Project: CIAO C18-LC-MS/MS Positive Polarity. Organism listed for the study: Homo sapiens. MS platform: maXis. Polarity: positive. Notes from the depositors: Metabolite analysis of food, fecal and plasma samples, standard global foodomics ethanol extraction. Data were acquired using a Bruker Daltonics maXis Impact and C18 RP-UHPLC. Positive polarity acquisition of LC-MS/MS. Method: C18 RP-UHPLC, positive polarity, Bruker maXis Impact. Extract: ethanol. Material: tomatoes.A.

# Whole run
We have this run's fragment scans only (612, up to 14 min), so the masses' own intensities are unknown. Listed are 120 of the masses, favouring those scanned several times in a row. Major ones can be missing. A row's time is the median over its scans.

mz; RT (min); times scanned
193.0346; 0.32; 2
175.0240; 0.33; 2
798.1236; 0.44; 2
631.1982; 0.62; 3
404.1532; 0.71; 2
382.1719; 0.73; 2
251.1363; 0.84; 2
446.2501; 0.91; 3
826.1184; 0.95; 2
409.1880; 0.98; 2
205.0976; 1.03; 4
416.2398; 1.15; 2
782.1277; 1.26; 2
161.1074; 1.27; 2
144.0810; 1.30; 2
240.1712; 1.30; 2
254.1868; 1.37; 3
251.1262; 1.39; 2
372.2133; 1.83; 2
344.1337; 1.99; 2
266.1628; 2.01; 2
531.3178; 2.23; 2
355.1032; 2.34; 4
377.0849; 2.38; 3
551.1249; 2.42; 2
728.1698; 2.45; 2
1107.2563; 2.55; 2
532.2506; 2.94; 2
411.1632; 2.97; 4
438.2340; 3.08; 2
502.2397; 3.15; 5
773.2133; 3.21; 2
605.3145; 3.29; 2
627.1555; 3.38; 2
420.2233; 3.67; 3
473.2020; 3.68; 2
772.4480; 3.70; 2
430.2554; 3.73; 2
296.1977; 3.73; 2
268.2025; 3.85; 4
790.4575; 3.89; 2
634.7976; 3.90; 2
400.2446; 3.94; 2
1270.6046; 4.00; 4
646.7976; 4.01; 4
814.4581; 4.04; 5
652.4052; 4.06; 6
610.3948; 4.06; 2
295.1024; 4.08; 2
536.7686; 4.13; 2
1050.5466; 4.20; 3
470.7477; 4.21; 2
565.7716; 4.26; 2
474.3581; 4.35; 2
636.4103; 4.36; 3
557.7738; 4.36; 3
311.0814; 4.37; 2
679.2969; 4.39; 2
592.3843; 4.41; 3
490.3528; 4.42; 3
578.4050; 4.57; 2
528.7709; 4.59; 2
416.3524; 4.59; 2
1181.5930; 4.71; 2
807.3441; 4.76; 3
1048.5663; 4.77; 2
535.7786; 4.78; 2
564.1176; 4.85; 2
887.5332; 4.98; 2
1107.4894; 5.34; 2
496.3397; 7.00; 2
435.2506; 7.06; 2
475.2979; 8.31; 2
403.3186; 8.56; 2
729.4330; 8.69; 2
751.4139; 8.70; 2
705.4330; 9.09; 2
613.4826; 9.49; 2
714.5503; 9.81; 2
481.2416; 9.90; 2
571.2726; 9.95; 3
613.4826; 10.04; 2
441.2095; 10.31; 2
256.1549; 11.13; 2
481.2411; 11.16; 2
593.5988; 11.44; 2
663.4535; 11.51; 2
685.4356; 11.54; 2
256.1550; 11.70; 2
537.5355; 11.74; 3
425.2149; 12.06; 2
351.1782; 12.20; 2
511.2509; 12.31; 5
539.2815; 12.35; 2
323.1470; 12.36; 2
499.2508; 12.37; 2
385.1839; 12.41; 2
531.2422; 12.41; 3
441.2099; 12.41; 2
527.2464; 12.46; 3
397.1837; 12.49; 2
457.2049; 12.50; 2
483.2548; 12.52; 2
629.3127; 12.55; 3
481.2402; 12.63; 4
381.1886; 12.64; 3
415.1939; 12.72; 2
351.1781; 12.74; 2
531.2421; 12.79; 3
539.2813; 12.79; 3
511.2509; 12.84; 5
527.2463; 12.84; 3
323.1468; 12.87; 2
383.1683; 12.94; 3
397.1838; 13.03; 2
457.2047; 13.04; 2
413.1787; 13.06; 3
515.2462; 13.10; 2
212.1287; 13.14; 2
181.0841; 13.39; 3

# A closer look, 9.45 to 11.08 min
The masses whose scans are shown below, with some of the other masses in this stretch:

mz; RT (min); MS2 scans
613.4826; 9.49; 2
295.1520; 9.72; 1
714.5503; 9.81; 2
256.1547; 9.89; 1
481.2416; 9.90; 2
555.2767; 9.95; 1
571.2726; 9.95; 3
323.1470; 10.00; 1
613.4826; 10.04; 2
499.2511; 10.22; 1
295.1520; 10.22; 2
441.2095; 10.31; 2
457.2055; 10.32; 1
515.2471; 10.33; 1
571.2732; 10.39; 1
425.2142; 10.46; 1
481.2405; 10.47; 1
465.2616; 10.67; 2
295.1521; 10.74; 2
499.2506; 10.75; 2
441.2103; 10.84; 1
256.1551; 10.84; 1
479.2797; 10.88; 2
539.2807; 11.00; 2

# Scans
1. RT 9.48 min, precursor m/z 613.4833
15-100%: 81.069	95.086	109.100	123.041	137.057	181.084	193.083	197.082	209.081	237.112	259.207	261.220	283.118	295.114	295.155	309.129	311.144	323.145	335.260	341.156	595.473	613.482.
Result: Ion formula C39H65O5+; adduct and structure open.

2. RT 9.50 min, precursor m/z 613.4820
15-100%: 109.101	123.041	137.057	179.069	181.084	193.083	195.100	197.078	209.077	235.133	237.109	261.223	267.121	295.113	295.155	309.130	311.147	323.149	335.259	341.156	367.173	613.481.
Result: Ion formula C39H65O5+; adduct and structure open. A better scan would help confirm this. Much of the strong signal is not assigned to this ion.

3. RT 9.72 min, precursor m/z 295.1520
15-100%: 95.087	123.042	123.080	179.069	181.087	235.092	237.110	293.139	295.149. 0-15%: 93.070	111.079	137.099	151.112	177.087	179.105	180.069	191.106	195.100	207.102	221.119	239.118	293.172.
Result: Best ion formula, uncertain: C14H24NaO5+. A better scan would help confirm this.
Peaks: 93.070 C7H9+ | 123.042 C5H8NaO2+ | 123.080 C8H11O+ | 151.112 C10H15O+ | 179.069 C8H12NaO3+ | 179.105 C9H16NaO2+ | 181.087 C10H13O3+ | 191.106 C12H15O2+ | 195.100 C9H16NaO3+ | 207.102 C12H15O3+ | 237.110 C11H18NaO4+ | 295.149 precursor
Candidates for C14H24O5 [M+Na]+, with the chance of each: 12% 1,2-bis[(4S)-2,2-dimethyl-1,3-dioxolan-4-yl]but-3-en-2-ol, C=CC(O)(CC1COC(C)(C)O1)C1COC(C)(C)O1 | 88% not listed

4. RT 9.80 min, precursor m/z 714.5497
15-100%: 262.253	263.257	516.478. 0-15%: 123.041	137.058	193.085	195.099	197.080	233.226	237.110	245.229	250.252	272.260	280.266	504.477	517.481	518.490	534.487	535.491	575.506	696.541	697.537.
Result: Tentatively the lipid HexCer 34:2;O3 (C40H75NO9, [M+H]+).
Peaks: 233.226 C17H29+ | 250.252 C17H32N+ | 262.253 C18H32N+ | 504.477 C33H62NO2+ | 516.478 C34H62NO2+ | 534.487 C34H64NO3+ | 696.541 C40H74NO8+

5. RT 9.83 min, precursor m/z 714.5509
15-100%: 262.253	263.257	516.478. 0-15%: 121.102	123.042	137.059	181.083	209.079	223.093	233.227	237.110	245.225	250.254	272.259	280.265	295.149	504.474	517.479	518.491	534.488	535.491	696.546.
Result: Tentatively the lipid HexCer 34:2;O3 (C40H75NO9, [M+H]+).
Peaks: 121.102 C9H13+ | 137.059 C8H9O2+ | 233.227 C17H29+ | 250.254 C17H32N+ | 262.253 C18H32N+ | 272.259 C16H34NO2+ | 516.478 C34H62NO2+ | 534.488 C34H64NO3+

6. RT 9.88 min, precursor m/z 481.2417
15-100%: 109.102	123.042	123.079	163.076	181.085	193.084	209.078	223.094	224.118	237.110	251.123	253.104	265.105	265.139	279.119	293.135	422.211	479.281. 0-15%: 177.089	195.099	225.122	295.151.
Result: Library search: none. No formula scored well. Low-mass fragments fit 109.102 C8H13+.

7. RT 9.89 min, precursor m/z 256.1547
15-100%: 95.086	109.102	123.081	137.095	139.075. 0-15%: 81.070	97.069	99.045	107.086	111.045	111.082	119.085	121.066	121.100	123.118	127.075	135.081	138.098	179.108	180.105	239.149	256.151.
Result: Ion formula C13H22NO4+; adduct and structure open. A better scan would help confirm this.
Peaks: 81.070 C6H9+ | 95.086 C7H11+ | 107.086 C8H11+ | 109.102 C8H13+ | 119.085 C9H11+ | 121.066 C8H9O+ | 123.081 C8H11O+ | 127.075 C7H11O2+ | 135.081 C9H11O+ | 137.095 C9H13O+ | 139.075 C8H11O2+

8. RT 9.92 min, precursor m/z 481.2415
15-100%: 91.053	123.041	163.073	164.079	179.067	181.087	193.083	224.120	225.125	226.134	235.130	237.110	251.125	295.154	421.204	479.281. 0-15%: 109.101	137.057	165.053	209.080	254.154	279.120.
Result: Best ion formula, uncertain: C23H38NaO9+.
Peaks: 91.053 C7H7+ | 109.101 C8H13+ | 123.041 C5H8NaO2+ | 137.057 C6H10NaO2+ | 163.073 C8H12NaO2+ | 165.053 C7H10NaO3+ | 179.067 C8H12NaO3+ | 193.083 C9H14NaO3+ | 224.120 C16H16O+• | 225.125 C14H18NaO+ | 226.134 C14H19NaO+• | 235.130 C12H20NaO3+ | 237.110 C11H18NaO4+ | 251.125 C12H20NaO4+ | 279.120 C13H20NaO5+ | 295.154 C16H23O5+

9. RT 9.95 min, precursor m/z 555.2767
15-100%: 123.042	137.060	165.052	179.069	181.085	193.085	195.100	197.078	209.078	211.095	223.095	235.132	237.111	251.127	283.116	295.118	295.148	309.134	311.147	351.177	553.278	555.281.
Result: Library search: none. No formula scored well.

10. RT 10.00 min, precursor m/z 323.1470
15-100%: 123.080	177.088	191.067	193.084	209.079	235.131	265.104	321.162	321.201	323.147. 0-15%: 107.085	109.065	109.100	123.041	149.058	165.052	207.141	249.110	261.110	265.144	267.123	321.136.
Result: Best ion formula, uncertain: C15H24NaO6+.
Peaks: 107.085 C8H11+ | 109.065 C7H9O+ | 109.100 C8H13+ | 123.041 C5H8NaO2+ | 123.080 C8H11O+ | 149.058 C7H10NaO2+ | 165.052 C7H10NaO3+ | 177.088 C9H14NaO2+ | 193.084 C9H14NaO3+ | 209.079 C9H14NaO4+ | 235.131 C12H20NaO3+ | 249.110 C12H18NaO4+ | 261.110 C13H18NaO4+ | 265.104 C12H18NaO5+ | 265.144 C15H21O4+ | 267.123 C14H19O5+ | 323.147 precursor

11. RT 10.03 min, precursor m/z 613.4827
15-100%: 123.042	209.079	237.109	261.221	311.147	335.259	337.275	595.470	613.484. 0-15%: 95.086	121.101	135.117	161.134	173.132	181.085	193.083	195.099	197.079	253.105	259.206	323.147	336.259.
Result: C39H65O5+; most likely C39H64O5 as [M+H]+. No structure assigned.

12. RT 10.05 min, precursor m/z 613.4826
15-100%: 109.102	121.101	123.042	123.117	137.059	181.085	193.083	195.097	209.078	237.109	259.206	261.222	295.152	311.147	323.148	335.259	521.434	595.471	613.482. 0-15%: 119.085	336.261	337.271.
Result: C39H65O5+; most likely C39H64O5 as [M+H]+. No structure assigned.

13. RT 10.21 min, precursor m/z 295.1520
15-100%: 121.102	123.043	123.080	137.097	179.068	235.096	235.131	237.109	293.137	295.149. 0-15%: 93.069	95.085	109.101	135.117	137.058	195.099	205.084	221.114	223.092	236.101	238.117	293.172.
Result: Best ion formula, uncertain: C14H24NaO5+. May be an in-source fragment.
Peaks: 93.069 C7H9+ | 95.085 C7H11+ | 109.101 C8H13+ | 121.102 C9H13+ | 123.043 C5H8NaO2+ | 123.080 C8H11O+ | 135.117 C10H15+ | 137.058 C6H10NaO2+ | 179.068 C8H12NaO3+ | 195.099 C9H16NaO3+ | 205.084 C10H14NaO3+ | 221.114 C11H18NaO3+ | 235.131 C12H20NaO3+ | 237.109 C11H18NaO4+ | 295.149 precursor

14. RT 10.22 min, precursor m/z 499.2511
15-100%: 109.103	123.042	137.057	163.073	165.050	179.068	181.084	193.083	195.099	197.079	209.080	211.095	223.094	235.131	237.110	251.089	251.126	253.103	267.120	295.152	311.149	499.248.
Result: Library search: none. No formula scored well.

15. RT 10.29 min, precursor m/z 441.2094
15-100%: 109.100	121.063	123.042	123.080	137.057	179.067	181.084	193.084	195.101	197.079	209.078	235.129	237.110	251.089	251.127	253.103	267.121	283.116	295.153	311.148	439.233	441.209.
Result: C20H34NaO9+; most likely C20H34O9 as [M+Na]+. No structure assigned. A better scan would help confirm this.
Peaks: 121.063 C6H10NaO+ | 123.042 C5H8NaO2+ | 123.080 C8H11O+ | 137.057 C6H10NaO2+ | 179.067 C8H12NaO3+ | 181.084 C8H14NaO3+ | 193.084 C9H14NaO3+ | 195.101 C11H15O3+ | 197.079 C8H14NaO4+ | 209.078 C9H14NaO4+ | 237.110 C11H18NaO4+ | 251.089 C11H16NaO5+ | 251.127 C14H19O4+ | 267.121 C12H20NaO5+ | 283.116 C12H20NaO6+ | 295.153 C14H24NaO5+ | 311.148 C14H24NaO6+ | 441.209 precursor

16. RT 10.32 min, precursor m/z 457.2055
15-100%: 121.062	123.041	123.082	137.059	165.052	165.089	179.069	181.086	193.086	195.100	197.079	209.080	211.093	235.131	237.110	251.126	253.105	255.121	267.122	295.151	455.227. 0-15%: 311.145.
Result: C20H34NaO10+; most likely C20H34O10 as [M+Na]+. No structure assigned. A better scan would help confirm this.
Peaks: 121.062 C6H10NaO+ | 123.041 C5H8NaO2+ | 165.052 C7H10NaO3+ | 165.089 C8H14NaO2+ | 179.069 C8H12NaO3+ | 181.086 C10H13O3+ | 193.086 C11H13O3+ | 195.100 C9H16NaO3+ | 197.079 C8H14NaO4+ | 209.080 C11H13O4+ | 235.131 C12H20NaO3+ | 237.110 C11H18NaO4+ | 251.126 C12H20NaO4+ | 253.105 C11H18NaO5+ | 255.121 C11H20NaO5+ | 267.122 C14H19O5+ | 295.151 C14H24NaO5+

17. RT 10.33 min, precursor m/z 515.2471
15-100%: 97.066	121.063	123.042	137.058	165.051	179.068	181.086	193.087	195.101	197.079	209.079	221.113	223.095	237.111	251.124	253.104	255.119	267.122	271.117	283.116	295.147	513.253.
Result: Best ion formula, uncertain: C21H35N6O9+. The call may need more than this one scan.
Peaks: 121.063 C6H7N3+• | 165.051 C4H9N2O5+ | 179.068 C6H7N6O+ | 181.086 C10H13O3+ | 193.087 C11H13O3+ | 195.101 C11H15O3+ | 197.079 C6H9N6O2+ | 209.079 C7H9N6O2+ | 221.113 C8H17N2O5+ | 223.095 C8H11N6O2+ | 237.111 C9H13N6O2+ | 271.117 C11H17N3O5+•

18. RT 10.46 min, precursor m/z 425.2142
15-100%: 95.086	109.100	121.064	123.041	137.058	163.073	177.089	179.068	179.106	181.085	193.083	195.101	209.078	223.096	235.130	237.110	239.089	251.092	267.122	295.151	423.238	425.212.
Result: C20H34NaO8+; most likely C20H34O8 as [M+Na]+. No structure assigned.
Peaks: 95.086 C7H11+ | 123.041 C5H8NaO2+ | 137.058 C6H10NaO2+ | 163.073 C8H12NaO2+ | 177.089 C9H14NaO2+ | 179.068 C8H12NaO3+ | 179.106 C11H15O2+ | 193.083 C9H14NaO3+ | 209.078 C9H14NaO4+ | 223.096 C12H15O4+ | 235.130 C12H20NaO3+ | 237.110 C11H18NaO4+ | 239.089 C10H16NaO5+ | 267.122 C14H19O5+ | 295.151 C14H24NaO5+ | 425.212 precursor

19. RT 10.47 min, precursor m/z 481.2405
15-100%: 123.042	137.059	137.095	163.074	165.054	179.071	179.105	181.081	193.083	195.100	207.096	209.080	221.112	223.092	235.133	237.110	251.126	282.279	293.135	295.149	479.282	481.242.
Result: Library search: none. No formula scored well.

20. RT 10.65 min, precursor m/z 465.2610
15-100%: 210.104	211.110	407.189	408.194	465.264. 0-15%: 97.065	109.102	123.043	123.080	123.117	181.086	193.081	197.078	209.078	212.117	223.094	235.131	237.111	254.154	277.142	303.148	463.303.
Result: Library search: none. No formula scored well. Low-mass fragments fit 123.117 C9H15+, 97.065 C6H9O+.

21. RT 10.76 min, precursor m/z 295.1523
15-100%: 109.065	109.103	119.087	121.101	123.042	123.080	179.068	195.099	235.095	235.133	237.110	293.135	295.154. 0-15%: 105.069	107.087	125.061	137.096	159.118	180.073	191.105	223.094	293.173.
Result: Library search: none. No formula scored well. Low-mass fragments fit 137.096 C9H13O+, 121.101 C9H13+, 109.065 C7H9O+, 105.069 C8H9+.

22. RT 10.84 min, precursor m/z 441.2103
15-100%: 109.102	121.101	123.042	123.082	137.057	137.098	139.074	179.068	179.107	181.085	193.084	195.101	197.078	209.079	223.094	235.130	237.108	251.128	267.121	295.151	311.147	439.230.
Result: C20H34NaO9+; most likely C20H34O9 as [M+Na]+. No structure assigned. A better scan would help confirm this.
Peaks: 109.102 C8H13+ | 121.101 C9H13+ | 123.042 C5H8NaO2+ | 137.057 C6H10NaO2+ | 139.074 C6H12NaO2+ | 179.068 C8H12NaO3+ | 179.107 C11H15O2+ | 181.085 C8H14NaO3+ | 193.084 C9H14NaO3+ | 195.101 C11H15O3+ | 197.078 C8H14NaO4+ | 209.079 C9H14NaO4+ | 223.094 C10H16NaO4+ | 235.130 C12H20NaO3+ | 251.128 C14H19O4+ | 267.121 C12H20NaO5+ | 295.151 C14H24NaO5+ | 311.147 C14H24NaO6+

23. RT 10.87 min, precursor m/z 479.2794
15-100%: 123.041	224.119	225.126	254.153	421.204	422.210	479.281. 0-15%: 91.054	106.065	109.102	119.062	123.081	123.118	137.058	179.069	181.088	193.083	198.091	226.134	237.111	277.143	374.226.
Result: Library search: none. No formula scored well. Low-mass fragments fit 106.065 C7H8N+, 91.054 C7H7+. Possible markers: 91.054 (benzyl or tropylium).

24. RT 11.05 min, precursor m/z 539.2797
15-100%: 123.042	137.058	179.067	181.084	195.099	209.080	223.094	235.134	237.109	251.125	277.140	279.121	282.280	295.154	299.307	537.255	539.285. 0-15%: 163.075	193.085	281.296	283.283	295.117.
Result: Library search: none. No formula scored well.

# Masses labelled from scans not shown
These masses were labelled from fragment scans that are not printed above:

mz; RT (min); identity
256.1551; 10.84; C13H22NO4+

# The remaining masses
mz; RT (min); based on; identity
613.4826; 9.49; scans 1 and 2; probably C39H65O5+
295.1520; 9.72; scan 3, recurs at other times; tentatively C14H24NaO5+ (perhaps background, or a peak's tail)
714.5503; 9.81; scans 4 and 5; tentatively HexCer 34:2;O3, C40H75NO9 [M+H]+
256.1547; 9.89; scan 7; probably C13H22NO4+
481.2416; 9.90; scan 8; tentatively C23H38NaO9+
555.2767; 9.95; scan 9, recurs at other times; unknown (perhaps background, or a peak's tail)
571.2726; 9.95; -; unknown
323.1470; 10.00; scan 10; tentatively C15H24NaO6+
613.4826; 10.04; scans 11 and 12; probably C39H64O5 [M+H]+
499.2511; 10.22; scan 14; unknown
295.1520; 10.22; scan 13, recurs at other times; tentatively C14H24NaO5+ (perhaps background, or a peak's tail)
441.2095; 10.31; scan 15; probably C20H34O9 [M+Na]+
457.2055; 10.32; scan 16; probably C20H34O10 [M+Na]+
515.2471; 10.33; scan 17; tentatively C21H35N6O9+
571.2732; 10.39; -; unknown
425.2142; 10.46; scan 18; probably C20H34O8 [M+Na]+
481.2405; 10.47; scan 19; unknown
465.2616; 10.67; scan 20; unknown
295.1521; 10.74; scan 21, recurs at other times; unknown (perhaps background, or a peak's tail)
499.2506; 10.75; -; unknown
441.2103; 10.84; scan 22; probably C20H34O9 [M+Na]+
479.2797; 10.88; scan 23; unknown
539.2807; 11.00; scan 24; unknown